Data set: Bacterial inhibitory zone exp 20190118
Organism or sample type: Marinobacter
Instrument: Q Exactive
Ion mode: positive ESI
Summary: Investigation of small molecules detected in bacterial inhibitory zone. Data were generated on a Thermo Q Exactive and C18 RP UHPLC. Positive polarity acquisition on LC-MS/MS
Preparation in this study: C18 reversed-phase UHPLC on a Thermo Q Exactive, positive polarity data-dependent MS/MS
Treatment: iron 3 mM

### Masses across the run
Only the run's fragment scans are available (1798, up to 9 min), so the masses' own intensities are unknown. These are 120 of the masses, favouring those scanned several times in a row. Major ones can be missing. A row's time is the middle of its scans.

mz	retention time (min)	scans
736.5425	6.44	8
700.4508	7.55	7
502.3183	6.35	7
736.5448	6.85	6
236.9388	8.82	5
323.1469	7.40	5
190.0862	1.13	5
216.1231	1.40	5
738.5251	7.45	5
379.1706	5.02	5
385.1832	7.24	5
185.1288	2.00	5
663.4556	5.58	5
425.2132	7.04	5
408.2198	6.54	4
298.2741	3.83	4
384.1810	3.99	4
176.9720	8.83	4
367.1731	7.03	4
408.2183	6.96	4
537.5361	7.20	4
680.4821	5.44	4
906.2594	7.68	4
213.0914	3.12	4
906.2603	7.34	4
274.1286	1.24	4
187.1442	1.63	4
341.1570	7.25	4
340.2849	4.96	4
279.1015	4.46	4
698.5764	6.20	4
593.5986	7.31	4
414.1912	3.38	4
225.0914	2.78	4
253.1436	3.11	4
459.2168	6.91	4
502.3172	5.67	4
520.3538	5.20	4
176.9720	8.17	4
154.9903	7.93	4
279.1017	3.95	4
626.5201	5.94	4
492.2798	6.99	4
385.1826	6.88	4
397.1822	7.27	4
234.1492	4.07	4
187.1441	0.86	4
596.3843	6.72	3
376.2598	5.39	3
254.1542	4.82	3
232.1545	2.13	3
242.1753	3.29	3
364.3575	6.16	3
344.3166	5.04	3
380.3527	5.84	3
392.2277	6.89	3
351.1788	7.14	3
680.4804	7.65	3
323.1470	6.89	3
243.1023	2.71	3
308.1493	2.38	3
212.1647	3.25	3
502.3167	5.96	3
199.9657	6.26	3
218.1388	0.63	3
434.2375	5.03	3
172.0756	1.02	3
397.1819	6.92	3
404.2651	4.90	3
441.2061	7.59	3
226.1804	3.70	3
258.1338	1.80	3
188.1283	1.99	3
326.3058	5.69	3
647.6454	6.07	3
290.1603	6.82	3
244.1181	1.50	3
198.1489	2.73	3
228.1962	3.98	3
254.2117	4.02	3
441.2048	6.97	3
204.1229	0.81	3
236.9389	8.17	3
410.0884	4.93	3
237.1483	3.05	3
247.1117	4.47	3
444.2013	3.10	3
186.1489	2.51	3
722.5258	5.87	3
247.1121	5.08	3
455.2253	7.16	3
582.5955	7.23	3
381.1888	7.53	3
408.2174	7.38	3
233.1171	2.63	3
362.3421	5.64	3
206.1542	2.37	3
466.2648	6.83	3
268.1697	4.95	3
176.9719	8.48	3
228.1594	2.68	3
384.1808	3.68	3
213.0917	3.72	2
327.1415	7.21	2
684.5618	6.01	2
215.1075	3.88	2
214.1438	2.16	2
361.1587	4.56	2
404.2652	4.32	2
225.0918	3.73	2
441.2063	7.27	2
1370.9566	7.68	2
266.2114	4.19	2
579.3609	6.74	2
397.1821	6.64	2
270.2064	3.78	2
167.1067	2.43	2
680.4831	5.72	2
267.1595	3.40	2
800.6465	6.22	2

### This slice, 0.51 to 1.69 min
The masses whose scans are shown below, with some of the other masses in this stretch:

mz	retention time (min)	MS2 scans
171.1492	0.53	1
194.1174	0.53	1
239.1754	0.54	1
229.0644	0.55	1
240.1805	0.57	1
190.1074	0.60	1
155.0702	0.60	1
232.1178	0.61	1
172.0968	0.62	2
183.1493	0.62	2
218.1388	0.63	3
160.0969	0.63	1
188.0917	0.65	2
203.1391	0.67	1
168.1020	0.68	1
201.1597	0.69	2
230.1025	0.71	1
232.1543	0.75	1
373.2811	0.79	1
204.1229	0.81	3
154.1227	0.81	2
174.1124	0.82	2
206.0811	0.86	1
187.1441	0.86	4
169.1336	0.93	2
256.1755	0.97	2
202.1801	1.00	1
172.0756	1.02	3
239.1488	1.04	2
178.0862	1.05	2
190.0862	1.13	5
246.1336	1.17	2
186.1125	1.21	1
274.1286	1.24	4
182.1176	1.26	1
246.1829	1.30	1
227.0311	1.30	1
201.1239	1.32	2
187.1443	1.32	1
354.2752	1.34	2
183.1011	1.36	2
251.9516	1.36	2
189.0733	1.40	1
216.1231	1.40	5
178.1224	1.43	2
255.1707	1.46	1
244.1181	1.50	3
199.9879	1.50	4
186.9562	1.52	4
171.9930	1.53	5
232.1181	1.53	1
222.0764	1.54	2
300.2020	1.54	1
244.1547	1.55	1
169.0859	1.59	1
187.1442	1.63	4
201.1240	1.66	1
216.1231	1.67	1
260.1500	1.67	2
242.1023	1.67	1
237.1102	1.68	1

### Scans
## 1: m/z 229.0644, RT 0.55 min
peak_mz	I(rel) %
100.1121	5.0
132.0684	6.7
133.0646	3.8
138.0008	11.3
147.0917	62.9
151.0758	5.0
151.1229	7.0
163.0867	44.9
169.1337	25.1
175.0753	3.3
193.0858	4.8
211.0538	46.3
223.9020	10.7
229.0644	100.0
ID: Ion C9H13N2O3S+, likely [M+H]+ of C9H12N2O3S; structure open.

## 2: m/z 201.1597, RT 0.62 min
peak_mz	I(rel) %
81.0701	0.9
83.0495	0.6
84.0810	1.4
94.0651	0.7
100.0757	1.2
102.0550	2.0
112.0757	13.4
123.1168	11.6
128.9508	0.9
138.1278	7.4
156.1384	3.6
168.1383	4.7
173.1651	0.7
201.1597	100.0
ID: The ion is C10H21N2O2+.

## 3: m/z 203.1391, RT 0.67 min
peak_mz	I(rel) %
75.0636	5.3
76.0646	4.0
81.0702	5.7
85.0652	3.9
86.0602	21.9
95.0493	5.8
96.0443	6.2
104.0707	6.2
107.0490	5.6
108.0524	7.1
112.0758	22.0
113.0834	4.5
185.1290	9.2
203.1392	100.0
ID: The ion is C9H19N2O3+.

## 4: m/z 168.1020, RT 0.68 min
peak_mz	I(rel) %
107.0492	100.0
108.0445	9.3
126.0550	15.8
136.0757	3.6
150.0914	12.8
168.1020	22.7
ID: The ion is C9H14NO2+.

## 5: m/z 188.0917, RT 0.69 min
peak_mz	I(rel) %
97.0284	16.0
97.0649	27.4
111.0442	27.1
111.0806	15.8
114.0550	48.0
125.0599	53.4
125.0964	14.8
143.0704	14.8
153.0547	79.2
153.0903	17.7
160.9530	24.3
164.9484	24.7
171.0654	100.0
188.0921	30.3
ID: The ion is C8H14NO4+.

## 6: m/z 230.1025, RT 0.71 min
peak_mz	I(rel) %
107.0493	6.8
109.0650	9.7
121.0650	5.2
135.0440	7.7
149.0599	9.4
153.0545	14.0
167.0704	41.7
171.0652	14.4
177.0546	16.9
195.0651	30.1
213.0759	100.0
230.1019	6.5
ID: The ion is C10H16NO5+.

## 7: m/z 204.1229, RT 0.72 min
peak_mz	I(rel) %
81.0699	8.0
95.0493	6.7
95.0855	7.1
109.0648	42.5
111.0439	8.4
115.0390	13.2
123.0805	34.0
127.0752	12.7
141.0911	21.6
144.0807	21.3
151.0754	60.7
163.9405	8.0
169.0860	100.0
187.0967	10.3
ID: Ion C9H18NO4+, likely [M+NH4]+ of C9H14O4; structure open.

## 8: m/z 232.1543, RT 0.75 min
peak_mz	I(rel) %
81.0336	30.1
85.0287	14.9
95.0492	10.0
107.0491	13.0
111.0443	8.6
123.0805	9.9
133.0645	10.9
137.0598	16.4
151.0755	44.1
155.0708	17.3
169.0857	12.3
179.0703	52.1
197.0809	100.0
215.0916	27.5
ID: Ion C11H22NO4+, likely [M+NH4]+ of C11H18O4; structure open. Much of the strong signal is not assigned to this ion.

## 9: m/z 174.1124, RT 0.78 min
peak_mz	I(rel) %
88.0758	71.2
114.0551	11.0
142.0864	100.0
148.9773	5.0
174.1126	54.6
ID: Ion C8H16NO3+, likely [M+H]+ of C8H15NO3; structure open.
Possible structures for C8H15NO3 [M+H]+ (probability): 3-methoxy-1-morpholin-4-ylpropan-1-one, COCCC(=O)N1CCOCC1 0.45 | something else 0.55

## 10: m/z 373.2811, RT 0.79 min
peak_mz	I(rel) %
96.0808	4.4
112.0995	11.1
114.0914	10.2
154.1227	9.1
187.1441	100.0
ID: The ion is C18H37N4O4+.

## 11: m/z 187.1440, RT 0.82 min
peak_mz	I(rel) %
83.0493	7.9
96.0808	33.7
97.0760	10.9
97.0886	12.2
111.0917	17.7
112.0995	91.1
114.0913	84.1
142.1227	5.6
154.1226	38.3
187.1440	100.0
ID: The ion is C9H19N2O2+.

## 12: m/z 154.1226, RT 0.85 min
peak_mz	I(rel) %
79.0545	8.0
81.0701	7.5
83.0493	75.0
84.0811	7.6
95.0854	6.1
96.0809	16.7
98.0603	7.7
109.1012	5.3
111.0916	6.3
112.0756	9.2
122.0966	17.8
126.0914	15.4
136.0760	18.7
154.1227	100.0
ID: The ion is C9H16NO+.

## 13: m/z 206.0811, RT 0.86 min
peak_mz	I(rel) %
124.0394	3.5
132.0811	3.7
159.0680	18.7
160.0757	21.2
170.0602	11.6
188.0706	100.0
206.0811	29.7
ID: Ion C11H12NO3+, likely [M+H]+ of C11H11NO3; structure open.

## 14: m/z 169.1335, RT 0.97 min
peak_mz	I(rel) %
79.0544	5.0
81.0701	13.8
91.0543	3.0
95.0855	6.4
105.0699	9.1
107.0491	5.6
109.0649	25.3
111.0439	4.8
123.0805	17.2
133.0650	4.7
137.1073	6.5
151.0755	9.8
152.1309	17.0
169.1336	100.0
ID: Ion C9H17N2O+, likely [M+H]+ of C9H16N2O; structure open.

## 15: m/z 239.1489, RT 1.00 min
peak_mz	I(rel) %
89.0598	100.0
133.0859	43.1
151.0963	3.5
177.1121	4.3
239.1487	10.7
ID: The ion is C10H23O6+.

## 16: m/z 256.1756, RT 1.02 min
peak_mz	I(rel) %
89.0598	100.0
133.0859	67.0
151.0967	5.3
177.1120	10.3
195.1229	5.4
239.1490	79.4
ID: Likely pentaethylene glycol, OCCOCCOCCOCCOCCO (C10H22O6, [M+NH4]+). Likely class: Organooxygen compounds.
Possible structures for C10H22O6 [M+NH4]+ (probability): pentaethylene glycol, OCCOCCOCCOCCOCCO 0.82 | something else 0.18

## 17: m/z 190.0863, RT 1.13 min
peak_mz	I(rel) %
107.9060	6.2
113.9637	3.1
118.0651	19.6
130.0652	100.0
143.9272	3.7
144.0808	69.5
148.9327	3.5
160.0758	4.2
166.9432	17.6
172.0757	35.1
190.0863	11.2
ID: Ion C11H12NO2+, likely [M+H]+ of C11H11NO2; structure open. Likely class: Indoles and derivatives.
Possible structures for C11H11NO2 [M+H]+ (probability): 2-hydroxy-3-(1H-indol-3-yl)propanal, O=CC(O)Cc1c[nH]c2ccccc12 0.25 | 2-hydroxy-3-(1H-indol-2-yl)propanal, O=CC(O)Cc1cc2ccccc2[nH]1 0.05 | something else 0.70

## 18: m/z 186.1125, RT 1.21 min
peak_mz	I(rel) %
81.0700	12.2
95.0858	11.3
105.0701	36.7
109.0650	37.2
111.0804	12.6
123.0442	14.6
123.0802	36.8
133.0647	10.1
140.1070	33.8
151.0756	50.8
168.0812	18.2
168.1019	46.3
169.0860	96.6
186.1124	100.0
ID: The ion is C9H16NO3+.

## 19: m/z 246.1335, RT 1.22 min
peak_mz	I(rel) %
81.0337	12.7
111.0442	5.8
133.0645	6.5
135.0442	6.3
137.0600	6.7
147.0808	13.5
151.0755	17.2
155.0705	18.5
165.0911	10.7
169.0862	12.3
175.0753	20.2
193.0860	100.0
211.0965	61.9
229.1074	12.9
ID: Ion C11H20NO5+, likely [M+NH4]+ of C11H16O5; structure open.

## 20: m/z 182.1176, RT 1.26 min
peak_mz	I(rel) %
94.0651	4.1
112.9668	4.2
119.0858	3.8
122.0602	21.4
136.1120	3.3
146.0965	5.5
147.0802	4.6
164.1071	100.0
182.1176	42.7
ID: Ion C10H16NO2+, likely [M+H]+ of C10H15NO2; structure open.

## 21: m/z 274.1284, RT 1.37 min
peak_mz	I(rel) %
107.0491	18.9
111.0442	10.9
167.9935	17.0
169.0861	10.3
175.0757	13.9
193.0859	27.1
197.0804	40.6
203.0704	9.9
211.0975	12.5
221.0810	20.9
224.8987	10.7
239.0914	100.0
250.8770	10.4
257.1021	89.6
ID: The ion is C12H20NO6+.

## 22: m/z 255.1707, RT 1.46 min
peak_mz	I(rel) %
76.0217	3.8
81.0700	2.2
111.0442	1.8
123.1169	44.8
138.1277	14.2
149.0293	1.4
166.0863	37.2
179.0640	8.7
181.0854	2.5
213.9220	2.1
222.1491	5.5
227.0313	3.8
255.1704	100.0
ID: Ion C13H23N2O3+, likely [M+H]+ of C13H22N2O3; structure open. Likely class: Piperidines.
Possible structures for C13H22N2O3 [M+H]+ (probability): CC1(C)CC(N2C(=O)CCC2=O)CC(C)(C)N1O 0.50 | CC1(C)CC(NC(=O)C=CC=O)CC(C)(C)N1O 0.04 | something else 0.46

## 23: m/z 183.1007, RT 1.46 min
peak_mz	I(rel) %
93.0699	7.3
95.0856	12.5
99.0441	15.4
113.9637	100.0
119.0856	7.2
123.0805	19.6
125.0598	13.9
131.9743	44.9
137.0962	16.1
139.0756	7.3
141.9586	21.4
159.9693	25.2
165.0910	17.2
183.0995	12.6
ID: Ion formula probably C10H15O3+. A better scan would help confirm this. Much of the strong signal is not assigned to this ion.

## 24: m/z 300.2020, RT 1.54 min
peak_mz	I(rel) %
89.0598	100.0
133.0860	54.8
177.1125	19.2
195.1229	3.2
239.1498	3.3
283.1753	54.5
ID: Best structure, with high confidence: Hexaethylene glycol, OCCOCCOCCOCCOCCOCCO (C12H26O7, [M+NH4]+). Likely class: Organooxygen compounds.
Possible structures for C12H26O7 [M+NH4]+ (probability): Hexaethylene glycol, OCCOCCOCCOCCOCCOCCO 0.95 | something else 0.05

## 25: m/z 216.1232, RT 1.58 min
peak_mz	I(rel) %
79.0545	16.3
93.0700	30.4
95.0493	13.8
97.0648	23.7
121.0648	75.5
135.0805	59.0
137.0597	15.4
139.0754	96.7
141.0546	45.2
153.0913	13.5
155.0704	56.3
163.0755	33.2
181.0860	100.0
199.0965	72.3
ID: Ion C10H18NO4+, likely [M+NH4]+ of C10H14O4; structure open.

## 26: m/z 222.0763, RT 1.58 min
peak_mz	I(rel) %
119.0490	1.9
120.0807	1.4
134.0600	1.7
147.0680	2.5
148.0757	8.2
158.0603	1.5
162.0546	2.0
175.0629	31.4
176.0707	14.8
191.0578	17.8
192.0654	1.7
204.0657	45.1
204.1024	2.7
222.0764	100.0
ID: Ion C11H12NO4+, likely [M+H]+ of C11H11NO4; structure open.

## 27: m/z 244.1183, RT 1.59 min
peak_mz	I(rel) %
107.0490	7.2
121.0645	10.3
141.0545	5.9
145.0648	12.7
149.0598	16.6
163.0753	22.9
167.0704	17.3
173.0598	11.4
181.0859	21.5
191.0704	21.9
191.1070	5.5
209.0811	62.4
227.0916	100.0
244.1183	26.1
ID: Ion C11H18NO5+, likely [M+NH4]+ of C11H14O5; structure open.

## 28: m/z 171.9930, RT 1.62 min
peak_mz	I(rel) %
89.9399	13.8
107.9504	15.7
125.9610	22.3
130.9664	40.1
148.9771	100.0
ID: Reads as inorganic or metal-containing ion.

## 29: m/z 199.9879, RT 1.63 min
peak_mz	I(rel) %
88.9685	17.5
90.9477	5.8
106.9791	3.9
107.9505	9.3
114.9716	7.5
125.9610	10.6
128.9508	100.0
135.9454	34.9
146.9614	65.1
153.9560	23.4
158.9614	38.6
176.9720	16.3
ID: Reads as inorganic or metal-containing ion.

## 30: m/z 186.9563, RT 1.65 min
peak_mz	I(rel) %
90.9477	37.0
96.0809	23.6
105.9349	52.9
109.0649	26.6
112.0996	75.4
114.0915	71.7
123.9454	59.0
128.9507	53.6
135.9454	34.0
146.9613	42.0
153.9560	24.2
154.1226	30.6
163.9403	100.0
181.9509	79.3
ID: Reads as inorganic or metal-containing ion. A better scan would help confirm this.

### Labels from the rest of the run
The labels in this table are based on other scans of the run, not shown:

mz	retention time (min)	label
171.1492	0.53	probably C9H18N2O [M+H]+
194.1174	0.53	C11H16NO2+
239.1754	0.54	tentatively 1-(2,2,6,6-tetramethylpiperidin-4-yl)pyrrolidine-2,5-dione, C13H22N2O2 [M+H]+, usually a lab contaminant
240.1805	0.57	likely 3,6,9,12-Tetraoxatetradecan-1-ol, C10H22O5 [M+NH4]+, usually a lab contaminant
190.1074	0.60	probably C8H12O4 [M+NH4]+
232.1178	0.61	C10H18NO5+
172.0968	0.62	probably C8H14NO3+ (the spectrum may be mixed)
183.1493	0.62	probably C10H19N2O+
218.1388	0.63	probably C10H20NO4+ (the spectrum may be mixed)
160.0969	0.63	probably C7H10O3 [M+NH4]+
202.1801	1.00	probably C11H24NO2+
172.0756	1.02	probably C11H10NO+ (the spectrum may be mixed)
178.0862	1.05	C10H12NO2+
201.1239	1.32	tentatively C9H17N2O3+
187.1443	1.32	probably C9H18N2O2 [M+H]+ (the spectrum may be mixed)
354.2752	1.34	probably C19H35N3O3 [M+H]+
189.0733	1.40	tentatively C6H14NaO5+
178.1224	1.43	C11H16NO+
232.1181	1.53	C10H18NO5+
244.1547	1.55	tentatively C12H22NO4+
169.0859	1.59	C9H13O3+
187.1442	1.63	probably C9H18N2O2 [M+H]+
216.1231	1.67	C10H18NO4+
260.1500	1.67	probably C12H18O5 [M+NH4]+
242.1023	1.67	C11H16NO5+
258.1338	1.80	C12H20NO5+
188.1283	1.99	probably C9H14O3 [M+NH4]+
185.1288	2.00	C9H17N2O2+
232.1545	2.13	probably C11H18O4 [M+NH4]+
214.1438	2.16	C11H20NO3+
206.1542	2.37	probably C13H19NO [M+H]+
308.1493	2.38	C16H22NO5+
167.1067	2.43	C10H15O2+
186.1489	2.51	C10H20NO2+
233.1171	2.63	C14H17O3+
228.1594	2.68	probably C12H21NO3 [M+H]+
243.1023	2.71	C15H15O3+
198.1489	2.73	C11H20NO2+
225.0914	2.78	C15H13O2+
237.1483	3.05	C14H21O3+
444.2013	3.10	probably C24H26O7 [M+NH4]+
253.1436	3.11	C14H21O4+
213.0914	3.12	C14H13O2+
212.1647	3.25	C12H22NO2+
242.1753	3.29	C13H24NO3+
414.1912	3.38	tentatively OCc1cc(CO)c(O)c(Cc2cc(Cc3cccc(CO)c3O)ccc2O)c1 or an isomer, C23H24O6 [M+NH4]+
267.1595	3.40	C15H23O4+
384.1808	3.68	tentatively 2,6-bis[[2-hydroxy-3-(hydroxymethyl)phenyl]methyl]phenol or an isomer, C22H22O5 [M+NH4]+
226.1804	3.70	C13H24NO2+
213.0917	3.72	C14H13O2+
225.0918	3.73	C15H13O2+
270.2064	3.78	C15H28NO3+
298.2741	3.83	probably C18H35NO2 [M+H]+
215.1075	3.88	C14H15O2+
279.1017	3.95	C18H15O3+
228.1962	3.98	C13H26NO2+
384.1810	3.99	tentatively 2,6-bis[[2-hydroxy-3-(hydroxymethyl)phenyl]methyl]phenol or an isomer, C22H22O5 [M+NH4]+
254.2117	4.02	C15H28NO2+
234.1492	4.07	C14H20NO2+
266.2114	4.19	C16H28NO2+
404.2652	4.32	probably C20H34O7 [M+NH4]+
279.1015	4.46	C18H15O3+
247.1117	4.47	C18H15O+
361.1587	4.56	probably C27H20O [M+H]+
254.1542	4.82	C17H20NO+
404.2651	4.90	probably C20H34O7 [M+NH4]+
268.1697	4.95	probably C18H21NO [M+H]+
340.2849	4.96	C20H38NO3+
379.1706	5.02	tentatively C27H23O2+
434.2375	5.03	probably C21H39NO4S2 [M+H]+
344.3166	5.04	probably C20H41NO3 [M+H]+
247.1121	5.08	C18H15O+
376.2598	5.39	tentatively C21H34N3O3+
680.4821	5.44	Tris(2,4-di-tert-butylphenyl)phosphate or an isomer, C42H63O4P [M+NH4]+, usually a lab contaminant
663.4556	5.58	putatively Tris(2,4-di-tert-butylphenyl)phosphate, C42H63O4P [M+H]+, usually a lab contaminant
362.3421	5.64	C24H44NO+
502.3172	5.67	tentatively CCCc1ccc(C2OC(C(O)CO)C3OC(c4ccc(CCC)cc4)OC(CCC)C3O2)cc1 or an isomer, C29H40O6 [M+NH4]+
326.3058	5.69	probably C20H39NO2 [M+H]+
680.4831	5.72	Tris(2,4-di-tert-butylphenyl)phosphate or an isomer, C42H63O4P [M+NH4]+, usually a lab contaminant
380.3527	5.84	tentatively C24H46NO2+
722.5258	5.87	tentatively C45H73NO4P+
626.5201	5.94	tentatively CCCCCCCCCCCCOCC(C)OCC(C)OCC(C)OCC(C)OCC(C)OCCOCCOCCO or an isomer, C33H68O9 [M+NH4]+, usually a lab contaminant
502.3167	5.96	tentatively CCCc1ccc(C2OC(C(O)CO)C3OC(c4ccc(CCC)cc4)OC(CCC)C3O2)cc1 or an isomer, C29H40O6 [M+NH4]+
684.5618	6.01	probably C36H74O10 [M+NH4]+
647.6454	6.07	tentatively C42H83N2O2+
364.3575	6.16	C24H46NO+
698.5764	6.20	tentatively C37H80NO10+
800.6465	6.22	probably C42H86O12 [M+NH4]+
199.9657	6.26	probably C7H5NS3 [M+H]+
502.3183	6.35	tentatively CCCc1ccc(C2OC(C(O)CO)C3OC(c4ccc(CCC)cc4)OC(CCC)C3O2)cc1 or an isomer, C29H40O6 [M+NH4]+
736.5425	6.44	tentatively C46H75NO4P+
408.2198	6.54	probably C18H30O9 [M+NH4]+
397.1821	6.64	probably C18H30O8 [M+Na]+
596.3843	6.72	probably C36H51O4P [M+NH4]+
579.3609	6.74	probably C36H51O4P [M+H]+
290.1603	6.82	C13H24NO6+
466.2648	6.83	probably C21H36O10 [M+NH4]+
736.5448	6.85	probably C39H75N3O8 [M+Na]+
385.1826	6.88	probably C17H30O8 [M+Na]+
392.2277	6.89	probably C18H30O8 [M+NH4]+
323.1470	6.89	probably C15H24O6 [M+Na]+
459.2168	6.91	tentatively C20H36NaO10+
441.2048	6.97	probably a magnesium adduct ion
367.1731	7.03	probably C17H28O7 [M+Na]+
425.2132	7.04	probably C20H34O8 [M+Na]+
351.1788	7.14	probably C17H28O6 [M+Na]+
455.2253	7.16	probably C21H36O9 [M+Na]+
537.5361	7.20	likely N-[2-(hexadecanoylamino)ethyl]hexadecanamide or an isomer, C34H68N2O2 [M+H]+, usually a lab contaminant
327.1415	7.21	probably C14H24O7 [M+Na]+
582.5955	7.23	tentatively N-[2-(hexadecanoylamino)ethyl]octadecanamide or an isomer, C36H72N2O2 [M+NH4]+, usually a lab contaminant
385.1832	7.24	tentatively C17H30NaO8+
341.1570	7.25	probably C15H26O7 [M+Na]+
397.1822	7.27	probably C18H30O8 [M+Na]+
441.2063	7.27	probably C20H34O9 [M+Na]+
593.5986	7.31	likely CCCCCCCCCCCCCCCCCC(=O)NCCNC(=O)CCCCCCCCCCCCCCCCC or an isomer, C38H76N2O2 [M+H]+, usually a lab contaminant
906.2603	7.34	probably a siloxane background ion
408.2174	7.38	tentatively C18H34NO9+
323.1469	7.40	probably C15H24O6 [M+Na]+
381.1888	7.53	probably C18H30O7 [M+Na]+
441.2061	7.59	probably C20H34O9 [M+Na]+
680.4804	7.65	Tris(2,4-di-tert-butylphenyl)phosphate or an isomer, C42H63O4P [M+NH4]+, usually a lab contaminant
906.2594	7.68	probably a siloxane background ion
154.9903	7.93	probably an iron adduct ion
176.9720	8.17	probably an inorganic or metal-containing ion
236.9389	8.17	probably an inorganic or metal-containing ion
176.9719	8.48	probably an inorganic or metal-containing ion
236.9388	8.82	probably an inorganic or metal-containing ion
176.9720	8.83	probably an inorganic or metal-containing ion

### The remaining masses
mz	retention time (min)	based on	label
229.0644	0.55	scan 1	probably C9H12N2O3S [M+H]+
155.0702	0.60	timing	probably [M+H-H2O]+ of the molecule that gives 190.1074 (C8H12O4)
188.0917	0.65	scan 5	C8H14NO4+
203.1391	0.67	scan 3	C9H19N2O3+
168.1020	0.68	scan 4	C9H14NO2+
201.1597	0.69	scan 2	C10H21N2O2+
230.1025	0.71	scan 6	C10H16NO5+
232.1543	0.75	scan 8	probably C11H18O4 [M+NH4]+ (the spectrum may be mixed)
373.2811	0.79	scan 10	C18H37N4O4+
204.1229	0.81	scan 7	probably C9H14O4 [M+NH4]+
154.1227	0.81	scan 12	C9H16NO+
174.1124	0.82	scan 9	probably C8H15NO3 [M+H]+
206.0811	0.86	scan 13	probably C11H11NO3 [M+H]+
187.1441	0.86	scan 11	C9H19N2O2+
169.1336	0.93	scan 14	probably C9H16N2O [M+H]+
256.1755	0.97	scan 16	likely pentaethylene glycol, C10H22O6 [M+NH4]+, usually a lab contaminant
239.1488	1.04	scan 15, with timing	probably [M+H]+ of the molecule that gives 256.1755 (likely pentaethylene glycol), usually a lab contaminant
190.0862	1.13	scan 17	probably C11H11NO2 [M+H]+
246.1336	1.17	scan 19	probably C11H16O5 [M+NH4]+
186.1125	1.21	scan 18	C9H16NO3+
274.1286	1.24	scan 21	C12H20NO6+
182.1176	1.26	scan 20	probably C10H15NO2 [M+H]+
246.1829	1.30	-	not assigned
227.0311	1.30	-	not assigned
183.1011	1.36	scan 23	tentatively C10H15O3+ (the spectrum may be mixed)
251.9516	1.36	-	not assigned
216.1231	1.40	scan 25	probably C10H14O4 [M+NH4]+
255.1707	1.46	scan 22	probably C13H22N2O3 [M+H]+
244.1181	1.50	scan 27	probably C11H14O5 [M+NH4]+
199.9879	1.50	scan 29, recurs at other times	probably an inorganic or metal-containing ion (perhaps background, or a peak's tail)
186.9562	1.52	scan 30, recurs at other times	probably an inorganic or metal-containing ion (perhaps background, or a peak's tail)
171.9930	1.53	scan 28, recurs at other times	probably an inorganic or metal-containing ion (perhaps background, or a peak's tail)
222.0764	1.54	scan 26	probably C11H11NO4 [M+H]+
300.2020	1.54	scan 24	Hexaethylene glycol, C12H26O7 [M+NH4]+, usually a lab contaminant
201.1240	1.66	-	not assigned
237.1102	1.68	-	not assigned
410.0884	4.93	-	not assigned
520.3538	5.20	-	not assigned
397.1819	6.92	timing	probably [M+Na]+ of the molecule that gives 392.2277 (C18H30O8)
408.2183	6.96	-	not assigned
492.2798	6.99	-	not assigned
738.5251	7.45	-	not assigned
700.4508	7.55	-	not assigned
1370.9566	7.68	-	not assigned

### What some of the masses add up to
- At 0.60 min, 2 masses probably come from one molecule, C8H12O4: 190.1074 [M+NH4]+ and 155.0702 [M+H-H2O]+.
- At 0.97 min, 2 masses probably come from one molecule, likely pentaethylene glycol (C10H22O6), usually a lab contaminant: 256.1755 [M+NH4]+ and 239.1488 [M+H]+.
- At 6.89 min, 2 masses probably come from one molecule, C18H30O8: 392.2277 [M+NH4]+ and 397.1819 [M+Na]+.